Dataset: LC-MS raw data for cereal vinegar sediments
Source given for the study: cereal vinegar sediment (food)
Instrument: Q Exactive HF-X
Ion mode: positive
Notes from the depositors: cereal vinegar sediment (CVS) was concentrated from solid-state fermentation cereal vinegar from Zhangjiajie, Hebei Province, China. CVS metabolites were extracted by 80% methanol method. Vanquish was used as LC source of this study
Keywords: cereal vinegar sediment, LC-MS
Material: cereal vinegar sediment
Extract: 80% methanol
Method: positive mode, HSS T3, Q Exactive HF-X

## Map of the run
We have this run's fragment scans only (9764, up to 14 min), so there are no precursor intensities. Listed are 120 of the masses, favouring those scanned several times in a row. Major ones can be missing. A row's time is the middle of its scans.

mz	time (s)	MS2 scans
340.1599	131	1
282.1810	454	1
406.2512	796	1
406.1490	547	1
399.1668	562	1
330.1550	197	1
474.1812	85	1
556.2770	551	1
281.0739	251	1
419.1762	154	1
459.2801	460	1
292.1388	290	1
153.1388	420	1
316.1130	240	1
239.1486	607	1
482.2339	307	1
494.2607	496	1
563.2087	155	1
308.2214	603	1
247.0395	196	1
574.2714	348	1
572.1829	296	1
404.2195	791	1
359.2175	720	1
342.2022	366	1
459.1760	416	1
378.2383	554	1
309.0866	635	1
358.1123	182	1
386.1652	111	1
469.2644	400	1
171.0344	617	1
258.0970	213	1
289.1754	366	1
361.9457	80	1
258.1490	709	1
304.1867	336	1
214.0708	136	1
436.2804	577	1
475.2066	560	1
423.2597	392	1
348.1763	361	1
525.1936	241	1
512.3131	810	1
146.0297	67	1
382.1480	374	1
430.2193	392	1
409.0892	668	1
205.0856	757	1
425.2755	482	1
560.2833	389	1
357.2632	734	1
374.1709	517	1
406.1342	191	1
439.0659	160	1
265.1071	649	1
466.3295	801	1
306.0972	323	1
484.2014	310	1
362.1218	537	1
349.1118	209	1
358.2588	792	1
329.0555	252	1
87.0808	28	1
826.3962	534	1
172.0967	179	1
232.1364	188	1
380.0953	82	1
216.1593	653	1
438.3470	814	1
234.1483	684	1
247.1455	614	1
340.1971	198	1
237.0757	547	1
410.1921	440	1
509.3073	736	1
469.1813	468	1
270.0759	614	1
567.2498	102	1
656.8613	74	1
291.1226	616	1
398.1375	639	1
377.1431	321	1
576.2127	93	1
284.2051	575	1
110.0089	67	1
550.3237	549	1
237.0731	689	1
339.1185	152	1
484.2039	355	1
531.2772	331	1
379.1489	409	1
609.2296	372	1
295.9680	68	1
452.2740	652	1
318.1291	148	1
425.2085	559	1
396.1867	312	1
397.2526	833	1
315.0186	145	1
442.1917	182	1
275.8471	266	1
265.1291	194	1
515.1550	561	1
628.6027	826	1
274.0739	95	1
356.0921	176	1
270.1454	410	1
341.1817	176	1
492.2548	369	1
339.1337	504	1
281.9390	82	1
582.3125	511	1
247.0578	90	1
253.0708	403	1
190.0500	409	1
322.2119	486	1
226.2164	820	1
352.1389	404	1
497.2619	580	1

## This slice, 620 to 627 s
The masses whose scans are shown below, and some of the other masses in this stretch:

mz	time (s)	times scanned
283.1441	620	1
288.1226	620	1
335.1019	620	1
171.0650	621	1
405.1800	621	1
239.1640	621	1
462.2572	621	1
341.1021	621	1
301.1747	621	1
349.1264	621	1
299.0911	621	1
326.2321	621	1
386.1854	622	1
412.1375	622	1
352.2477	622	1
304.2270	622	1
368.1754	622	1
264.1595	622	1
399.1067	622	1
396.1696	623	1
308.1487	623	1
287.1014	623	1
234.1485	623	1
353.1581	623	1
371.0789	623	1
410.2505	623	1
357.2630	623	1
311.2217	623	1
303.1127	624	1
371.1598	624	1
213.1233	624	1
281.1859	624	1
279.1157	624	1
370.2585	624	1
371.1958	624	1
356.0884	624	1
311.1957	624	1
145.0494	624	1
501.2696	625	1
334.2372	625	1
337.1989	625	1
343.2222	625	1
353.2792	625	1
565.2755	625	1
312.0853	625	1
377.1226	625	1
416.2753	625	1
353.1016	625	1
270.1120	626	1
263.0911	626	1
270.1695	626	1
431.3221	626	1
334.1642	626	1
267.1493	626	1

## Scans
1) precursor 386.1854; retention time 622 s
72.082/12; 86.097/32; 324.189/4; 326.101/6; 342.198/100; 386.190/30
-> Neutral losses: CO2 to 342.198. Fragments with one fitting formula: 86.097 C5H12N+, 72.082 C4H10N+. Ranked ion formulas (unconfirmed): C24H24N3O2+ 0.08. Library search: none.

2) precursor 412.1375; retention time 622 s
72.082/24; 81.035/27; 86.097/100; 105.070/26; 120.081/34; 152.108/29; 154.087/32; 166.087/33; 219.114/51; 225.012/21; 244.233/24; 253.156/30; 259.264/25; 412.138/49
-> Fragments with one fitting formula: 166.087 C9H12NO2+, 154.087 C8H12NO2+, 152.108 C9H14NO+, 120.081 C8H10N+, 105.070 C8H9+, 86.097 C5H12N+. Formula: undetermined. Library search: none.

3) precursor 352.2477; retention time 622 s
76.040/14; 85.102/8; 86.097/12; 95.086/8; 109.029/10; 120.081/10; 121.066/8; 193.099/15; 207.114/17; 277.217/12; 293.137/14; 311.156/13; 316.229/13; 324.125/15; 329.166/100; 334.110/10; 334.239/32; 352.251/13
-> Best ion formula, uncertain: C20H34NO4+. Much of the strong signal is not assigned to this ion.

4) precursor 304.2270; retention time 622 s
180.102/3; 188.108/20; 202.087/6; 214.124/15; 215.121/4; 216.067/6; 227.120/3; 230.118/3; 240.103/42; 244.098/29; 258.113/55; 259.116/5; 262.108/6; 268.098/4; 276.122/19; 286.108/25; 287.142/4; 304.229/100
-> Likely calcium adduct ion: CaC13H34N3O2+.

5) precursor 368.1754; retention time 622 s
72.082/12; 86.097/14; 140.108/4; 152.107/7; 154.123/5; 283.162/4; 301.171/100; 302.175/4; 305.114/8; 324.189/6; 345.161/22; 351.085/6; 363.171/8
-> Fragments with one fitting formula: 154.123 C9H16NO+, 152.107 C9H14NO+, 86.097 C5H12N+, 72.082 C4H10N+. Formula: undetermined. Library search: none.

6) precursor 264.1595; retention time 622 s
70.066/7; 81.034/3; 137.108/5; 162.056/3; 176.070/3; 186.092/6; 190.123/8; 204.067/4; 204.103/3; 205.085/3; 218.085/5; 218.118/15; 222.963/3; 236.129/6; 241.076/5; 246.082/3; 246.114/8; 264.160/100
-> Ion C15H22NO3+, likely [M+H]+ of C15H21NO3; structure open.
Peak assignments: 70.066 C4H8N+; 81.034 C5H5O+; 162.056 C9H8NO2+; 186.092 C12H12NO+; 190.123 C12H16NO+; 204.103 C12H14NO2+; 218.118 C13H16NO2+; 236.129 C13H18NO3+; 264.160 C15H22NO3+ (precursor)

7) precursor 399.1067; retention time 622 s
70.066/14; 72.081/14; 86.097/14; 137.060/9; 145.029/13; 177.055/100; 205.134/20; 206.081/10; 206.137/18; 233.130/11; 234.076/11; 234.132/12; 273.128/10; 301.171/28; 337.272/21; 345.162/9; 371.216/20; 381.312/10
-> Fragments with one fitting formula: 86.097 C5H12N+, 72.081 C4H10N+, 70.066 C4H8N+. Formula: undetermined. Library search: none.

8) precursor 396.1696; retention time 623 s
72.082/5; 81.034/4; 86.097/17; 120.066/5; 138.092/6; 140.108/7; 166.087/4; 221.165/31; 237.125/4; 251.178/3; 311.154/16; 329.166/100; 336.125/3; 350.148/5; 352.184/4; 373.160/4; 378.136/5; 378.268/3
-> Fragments with one fitting formula: 140.108 C8H14NO+, 138.092 C8H12NO+, 120.066 C4H10NO3+, 86.097 C5H12N+, 72.082 C4H10N+. Formula: undetermined. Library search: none.

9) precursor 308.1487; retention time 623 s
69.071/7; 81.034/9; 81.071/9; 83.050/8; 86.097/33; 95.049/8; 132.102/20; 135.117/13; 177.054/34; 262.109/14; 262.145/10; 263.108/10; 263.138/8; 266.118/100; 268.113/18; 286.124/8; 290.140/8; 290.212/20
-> Ion C16H22NO5+, likely [M+H]+ of C16H21NO5; structure open.

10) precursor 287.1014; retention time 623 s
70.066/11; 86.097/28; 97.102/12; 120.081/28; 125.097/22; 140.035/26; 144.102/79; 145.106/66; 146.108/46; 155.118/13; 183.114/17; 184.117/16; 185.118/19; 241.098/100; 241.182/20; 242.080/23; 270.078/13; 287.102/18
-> Neutral losses: CH3NO to 242.080, CH2O2 to 241.098. Fragments with one fitting formula: 144.102 C7H14NO2+, 140.035 C6H6NO3+, 125.097 C8H13O+, 120.081 C8H10N+, 97.102 C7H13+, 86.097 C5H12N+, 70.066 C4H8N+. Formula: undetermined. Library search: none.

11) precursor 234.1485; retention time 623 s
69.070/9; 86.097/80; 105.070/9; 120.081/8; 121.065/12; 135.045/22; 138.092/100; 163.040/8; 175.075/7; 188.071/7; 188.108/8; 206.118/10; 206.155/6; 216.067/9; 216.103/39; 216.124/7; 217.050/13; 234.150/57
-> Ion formula C14H20NO2+; adduct and structure open.
Peak assignments: 69.070 C5H9+; 86.097 C5H12N+; 105.070 C8H9+; 120.081 C8H10N+; 121.065 C8H9O+; 135.045 C8H7O2+; 138.092 C8H12NO+; 188.108 C12H14NO+; 206.118 C12H16NO2+; 206.155 C13H20NO+; 234.150 C14H20NO2+ (precursor)

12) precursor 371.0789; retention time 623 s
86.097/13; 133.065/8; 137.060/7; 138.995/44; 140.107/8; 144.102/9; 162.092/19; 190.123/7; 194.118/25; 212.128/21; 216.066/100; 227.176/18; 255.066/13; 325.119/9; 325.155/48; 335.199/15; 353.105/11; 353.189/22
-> Best ion formula, uncertain: C19H16ClN2O4+.
Peak assignments: 133.065 C9H9O+; 137.060 C8H9O2+; 138.995 C7H4ClO+; 162.092 C10H12NO+; 216.066 C12H10NO3+; 255.066 C15H11O4+

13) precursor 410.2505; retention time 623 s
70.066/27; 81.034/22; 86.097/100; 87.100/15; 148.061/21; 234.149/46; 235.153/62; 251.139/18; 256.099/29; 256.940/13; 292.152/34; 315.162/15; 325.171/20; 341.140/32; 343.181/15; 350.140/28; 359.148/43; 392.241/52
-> Neutral losses: H2O to 392.241. Fragments with one fitting formula: 148.061 C5H10NO4+, 86.097 C5H12N+, 81.034 C5H5O+, 70.066 C4H8N+. Formula: undetermined. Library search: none.

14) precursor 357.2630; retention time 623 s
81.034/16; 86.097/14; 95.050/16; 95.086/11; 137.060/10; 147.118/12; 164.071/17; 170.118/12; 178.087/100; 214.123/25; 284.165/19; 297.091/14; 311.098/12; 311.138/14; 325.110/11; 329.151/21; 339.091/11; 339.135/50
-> Fragments with one fitting formula: 147.118 C11H15+, 95.086 C7H11+, 95.050 C6H7O+, 86.097 C5H12N+, 81.034 C5H5O+. Formula: undetermined. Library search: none.

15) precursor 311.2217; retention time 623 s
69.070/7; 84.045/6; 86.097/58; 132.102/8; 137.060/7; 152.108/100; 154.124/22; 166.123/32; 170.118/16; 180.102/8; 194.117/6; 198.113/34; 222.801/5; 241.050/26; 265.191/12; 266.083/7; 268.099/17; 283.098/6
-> Fragments with one fitting formula: 132.102 C6H14NO2+, 86.097 C5H12N+, 84.045 C4H6NO+, 69.070 C5H9+. Formula: undetermined. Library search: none.

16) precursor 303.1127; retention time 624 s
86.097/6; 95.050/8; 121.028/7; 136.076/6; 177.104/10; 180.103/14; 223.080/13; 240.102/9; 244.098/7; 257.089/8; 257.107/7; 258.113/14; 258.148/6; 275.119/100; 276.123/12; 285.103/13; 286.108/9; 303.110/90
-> Neutral losses: H2O to 285.103, CO to 275.119. Ranked ion formulas (unconfirmed): C19H15N2O2+ 0.85. The first would be C19H14N2O2 as [M+H]+. Assuming C19H15N2O2+: assigned ions: 285.103 C19H13N2O+, 275.119 C18H15N2O+, 121.028 C7H5O2+, 95.050 C6H7O+. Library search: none.

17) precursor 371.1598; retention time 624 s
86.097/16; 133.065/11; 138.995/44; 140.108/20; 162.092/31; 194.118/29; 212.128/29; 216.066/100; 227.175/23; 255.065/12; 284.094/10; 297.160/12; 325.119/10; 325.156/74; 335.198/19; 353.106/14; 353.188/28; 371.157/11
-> Neutral losses: CH2O2 to 325.156, C2H6O to 325.119, C2H2O3 to 297.160. Fragments with one fitting formula: 140.108 C8H14NO+, 86.097 C5H12N+. Formula: undetermined. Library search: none.

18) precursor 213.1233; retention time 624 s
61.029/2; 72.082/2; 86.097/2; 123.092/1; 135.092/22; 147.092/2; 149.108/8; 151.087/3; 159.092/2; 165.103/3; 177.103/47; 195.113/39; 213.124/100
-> Ion C10H17N2O3+, likely [M+H]+ of C10H16N2O3; structure open.
Peak assignments: 72.082 C4H10N+; 135.092 C8H11N2+; 147.092 C9H11N2+; 149.108 C9H13N2+; 151.087 C8H11N2O+; 165.103 C9H13N2O+; 177.103 C10H13N2O+; 195.113 C10H15N2O2+; 213.124 C10H17N2O3+ (precursor)
Ranked candidates for C10H16N2O3 [M+H]+: Cc1cnc(C)c(CC(O)C(O)CO)n1 (in silico): 8%; 4-(5,6-dimethylpyrazin-2-yl)butane-1,2,3-triol, Cc1ncc(CC(O)C(O)CO)nc1C: 7%; Cc1cnc(CC(O)C(O)CO)c(C)n1 (in silico): 4%; something else: 81%

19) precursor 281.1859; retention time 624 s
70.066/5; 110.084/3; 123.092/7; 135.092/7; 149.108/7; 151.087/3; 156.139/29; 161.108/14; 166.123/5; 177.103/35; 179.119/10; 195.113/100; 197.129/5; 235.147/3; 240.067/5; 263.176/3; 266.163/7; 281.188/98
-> Ion formula C15H25N2O3+; adduct and structure open.
Peak assignments: 70.066 C4H8N+; 123.092 C7H11N2+; 135.092 C8H11N2+; 149.108 C9H13N2+; 156.139 C9H18NO+; 161.108 C10H13N2+; 166.123 C10H16NO+; 177.103 C10H13N2O+; 179.119 C10H15N2O+; 195.113 C10H15N2O2+; 197.129 C10H17N2O2+; 281.188 C15H25N2O3+ (precursor)

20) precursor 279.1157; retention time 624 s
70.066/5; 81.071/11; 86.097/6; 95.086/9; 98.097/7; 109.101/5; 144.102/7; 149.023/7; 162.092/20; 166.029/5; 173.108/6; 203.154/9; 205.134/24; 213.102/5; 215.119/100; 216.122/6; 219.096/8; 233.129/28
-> Ranked ion formulas (unconfirmed): C14H19N2O2S+ 0.88. The first would be C14H18N2O2S as [M+H]+. Assuming C14H19N2O2S+: fragment formulas: 233.129 C13H17N2O2+, 219.096 C12H15N2S+, 215.119 C13H15N2O+, 213.102 C13H13N2O+, 205.134 C12H17N2O+, 173.108 C11H13N2+, 162.092 C10H12NO+, 144.102 C7H14NO2+, 109.101 C8H13+, 98.097 C6H12N+, 95.086 C7H11+, 86.097 C5H12N+, 81.071 C6H9+, 70.066 C4H8N+. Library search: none.

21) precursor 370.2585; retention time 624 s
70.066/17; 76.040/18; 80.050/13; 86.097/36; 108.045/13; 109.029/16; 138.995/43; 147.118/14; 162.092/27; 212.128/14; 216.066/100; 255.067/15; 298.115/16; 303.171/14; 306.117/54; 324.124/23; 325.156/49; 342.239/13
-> Best ion formula, uncertain: C20H36NO5+.

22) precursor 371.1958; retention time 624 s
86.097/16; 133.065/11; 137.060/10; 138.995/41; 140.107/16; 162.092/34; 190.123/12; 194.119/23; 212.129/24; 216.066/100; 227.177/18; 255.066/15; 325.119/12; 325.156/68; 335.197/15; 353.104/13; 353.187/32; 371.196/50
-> Best ion formula, uncertain: C21H27N2O4+.
Peak assignments: 86.097 C5H12N+; 133.065 C9H9O+; 137.060 C8H9O2+; 140.107 C8H14NO+; 162.092 C10H12NO+; 190.123 C12H16NO+; 194.119 C11H16NO2+; 212.129 C11H18NO3+; 216.066 C12H10NO3+; 255.066 C15H11O4+; 325.156 C19H21N2O3+; 353.187 C21H25N2O3+; 371.196 C21H27N2O4+ (precursor)

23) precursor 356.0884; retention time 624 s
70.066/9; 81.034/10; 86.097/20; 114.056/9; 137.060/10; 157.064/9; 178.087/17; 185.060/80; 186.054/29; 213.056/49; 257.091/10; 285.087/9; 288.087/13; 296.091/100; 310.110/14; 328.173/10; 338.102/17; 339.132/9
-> Fragments with one fitting formula: 114.056 C5H8NO2+, 86.097 C5H12N+, 81.034 C5H5O+, 70.066 C4H8N+. Formula: undetermined. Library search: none.

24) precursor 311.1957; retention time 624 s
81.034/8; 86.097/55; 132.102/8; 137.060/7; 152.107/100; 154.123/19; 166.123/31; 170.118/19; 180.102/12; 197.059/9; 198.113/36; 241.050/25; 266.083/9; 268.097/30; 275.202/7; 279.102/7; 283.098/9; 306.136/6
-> Best ion formula, uncertain: C16H27N2O4+.
Peak assignments: 81.034 C5H5O+; 86.097 C5H12N+; 132.102 C6H14NO2+; 137.060 C8H9O2+; 152.107 C9H14NO+; 154.123 C9H16NO+; 166.123 C10H16NO+; 170.118 C9H16NO2+; 180.102 C10H14NO2+; 198.113 C10H16NO3+

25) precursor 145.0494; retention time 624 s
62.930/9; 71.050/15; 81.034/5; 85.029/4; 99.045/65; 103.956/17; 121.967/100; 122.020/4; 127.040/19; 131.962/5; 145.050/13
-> Ion formula C6H9O4+; adduct and structure open. Much of the strong signal is not assigned to this ion.

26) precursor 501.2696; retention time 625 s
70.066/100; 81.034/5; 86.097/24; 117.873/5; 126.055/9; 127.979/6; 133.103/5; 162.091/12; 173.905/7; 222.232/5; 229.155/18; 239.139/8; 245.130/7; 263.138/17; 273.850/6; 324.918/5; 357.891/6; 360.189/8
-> Best ion formula, uncertain: C26H37N4O6+. This ion alone may not settle the call.
Peak assignments: 70.066 C4H8N+; 81.034 C5H5O+; 86.097 C5H12N+; 126.055 C6H8NO2+; 133.103 C10H13+; 162.091 C10H12NO+; 229.155 C11H21N2O3+; 245.130 C14H17N2O2+

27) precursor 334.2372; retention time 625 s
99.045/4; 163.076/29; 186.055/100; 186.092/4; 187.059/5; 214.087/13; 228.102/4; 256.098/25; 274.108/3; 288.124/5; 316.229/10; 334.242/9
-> Ion C20H32NO3+, likely [M+H]+ of C20H31NO3; structure open. Much of the strong signal is not assigned to this ion.

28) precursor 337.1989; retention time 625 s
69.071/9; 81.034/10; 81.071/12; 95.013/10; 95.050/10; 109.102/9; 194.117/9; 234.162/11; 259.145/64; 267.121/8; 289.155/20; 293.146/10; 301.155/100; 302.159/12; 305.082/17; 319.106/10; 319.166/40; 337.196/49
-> Fragments with one fitting formula: 109.102 C8H13+, 95.050 C6H7O+, 95.013 C5H3O2+, 81.071 C6H9+, 81.034 C5H5O+, 69.071 C5H9+. Formula: undetermined. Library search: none.

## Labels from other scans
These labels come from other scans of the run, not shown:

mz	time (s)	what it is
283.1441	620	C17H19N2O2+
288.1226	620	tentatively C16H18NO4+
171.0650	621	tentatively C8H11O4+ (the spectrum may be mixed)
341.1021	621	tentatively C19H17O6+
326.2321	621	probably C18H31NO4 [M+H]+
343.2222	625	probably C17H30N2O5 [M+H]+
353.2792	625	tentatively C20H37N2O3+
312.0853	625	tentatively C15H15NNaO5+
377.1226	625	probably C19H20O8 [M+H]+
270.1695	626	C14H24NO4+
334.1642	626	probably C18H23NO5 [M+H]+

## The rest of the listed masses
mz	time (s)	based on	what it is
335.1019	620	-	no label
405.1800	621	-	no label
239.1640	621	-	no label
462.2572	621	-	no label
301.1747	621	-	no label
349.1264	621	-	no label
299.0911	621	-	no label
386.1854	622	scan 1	no label
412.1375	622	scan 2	no label
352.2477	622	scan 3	tentatively C20H34NO4+ (the spectrum may be mixed)
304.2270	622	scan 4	probably a calcium adduct ion
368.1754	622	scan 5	no label
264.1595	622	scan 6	probably C15H21NO3 [M+H]+
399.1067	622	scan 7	no label
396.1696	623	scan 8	no label
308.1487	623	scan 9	probably C16H21NO5 [M+H]+
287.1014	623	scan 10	no label
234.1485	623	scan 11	C14H20NO2+
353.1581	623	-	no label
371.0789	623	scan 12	tentatively C19H16ClN2O4+
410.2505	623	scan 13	no label
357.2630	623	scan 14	no label
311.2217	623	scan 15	no label
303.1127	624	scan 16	no label
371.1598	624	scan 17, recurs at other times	no label (perhaps background, or a peak's tail)
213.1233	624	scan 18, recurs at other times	probably C10H16N2O3 [M+H]+ (perhaps background, or a peak's tail)
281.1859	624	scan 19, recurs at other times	C15H25N2O3+ (perhaps background, or a peak's tail)
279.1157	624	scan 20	no label
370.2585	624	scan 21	tentatively C20H36NO5+
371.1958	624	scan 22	tentatively C21H27N2O4+
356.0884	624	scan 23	no label
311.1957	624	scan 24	tentatively C16H27N2O4+
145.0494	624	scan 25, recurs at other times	probably C6H9O4+ (the spectrum may be mixed) (perhaps background, or a peak's tail)
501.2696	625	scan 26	tentatively C26H37N4O6+
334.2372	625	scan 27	probably C20H31NO3 [M+H]+ (the spectrum may be mixed)
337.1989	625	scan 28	no label
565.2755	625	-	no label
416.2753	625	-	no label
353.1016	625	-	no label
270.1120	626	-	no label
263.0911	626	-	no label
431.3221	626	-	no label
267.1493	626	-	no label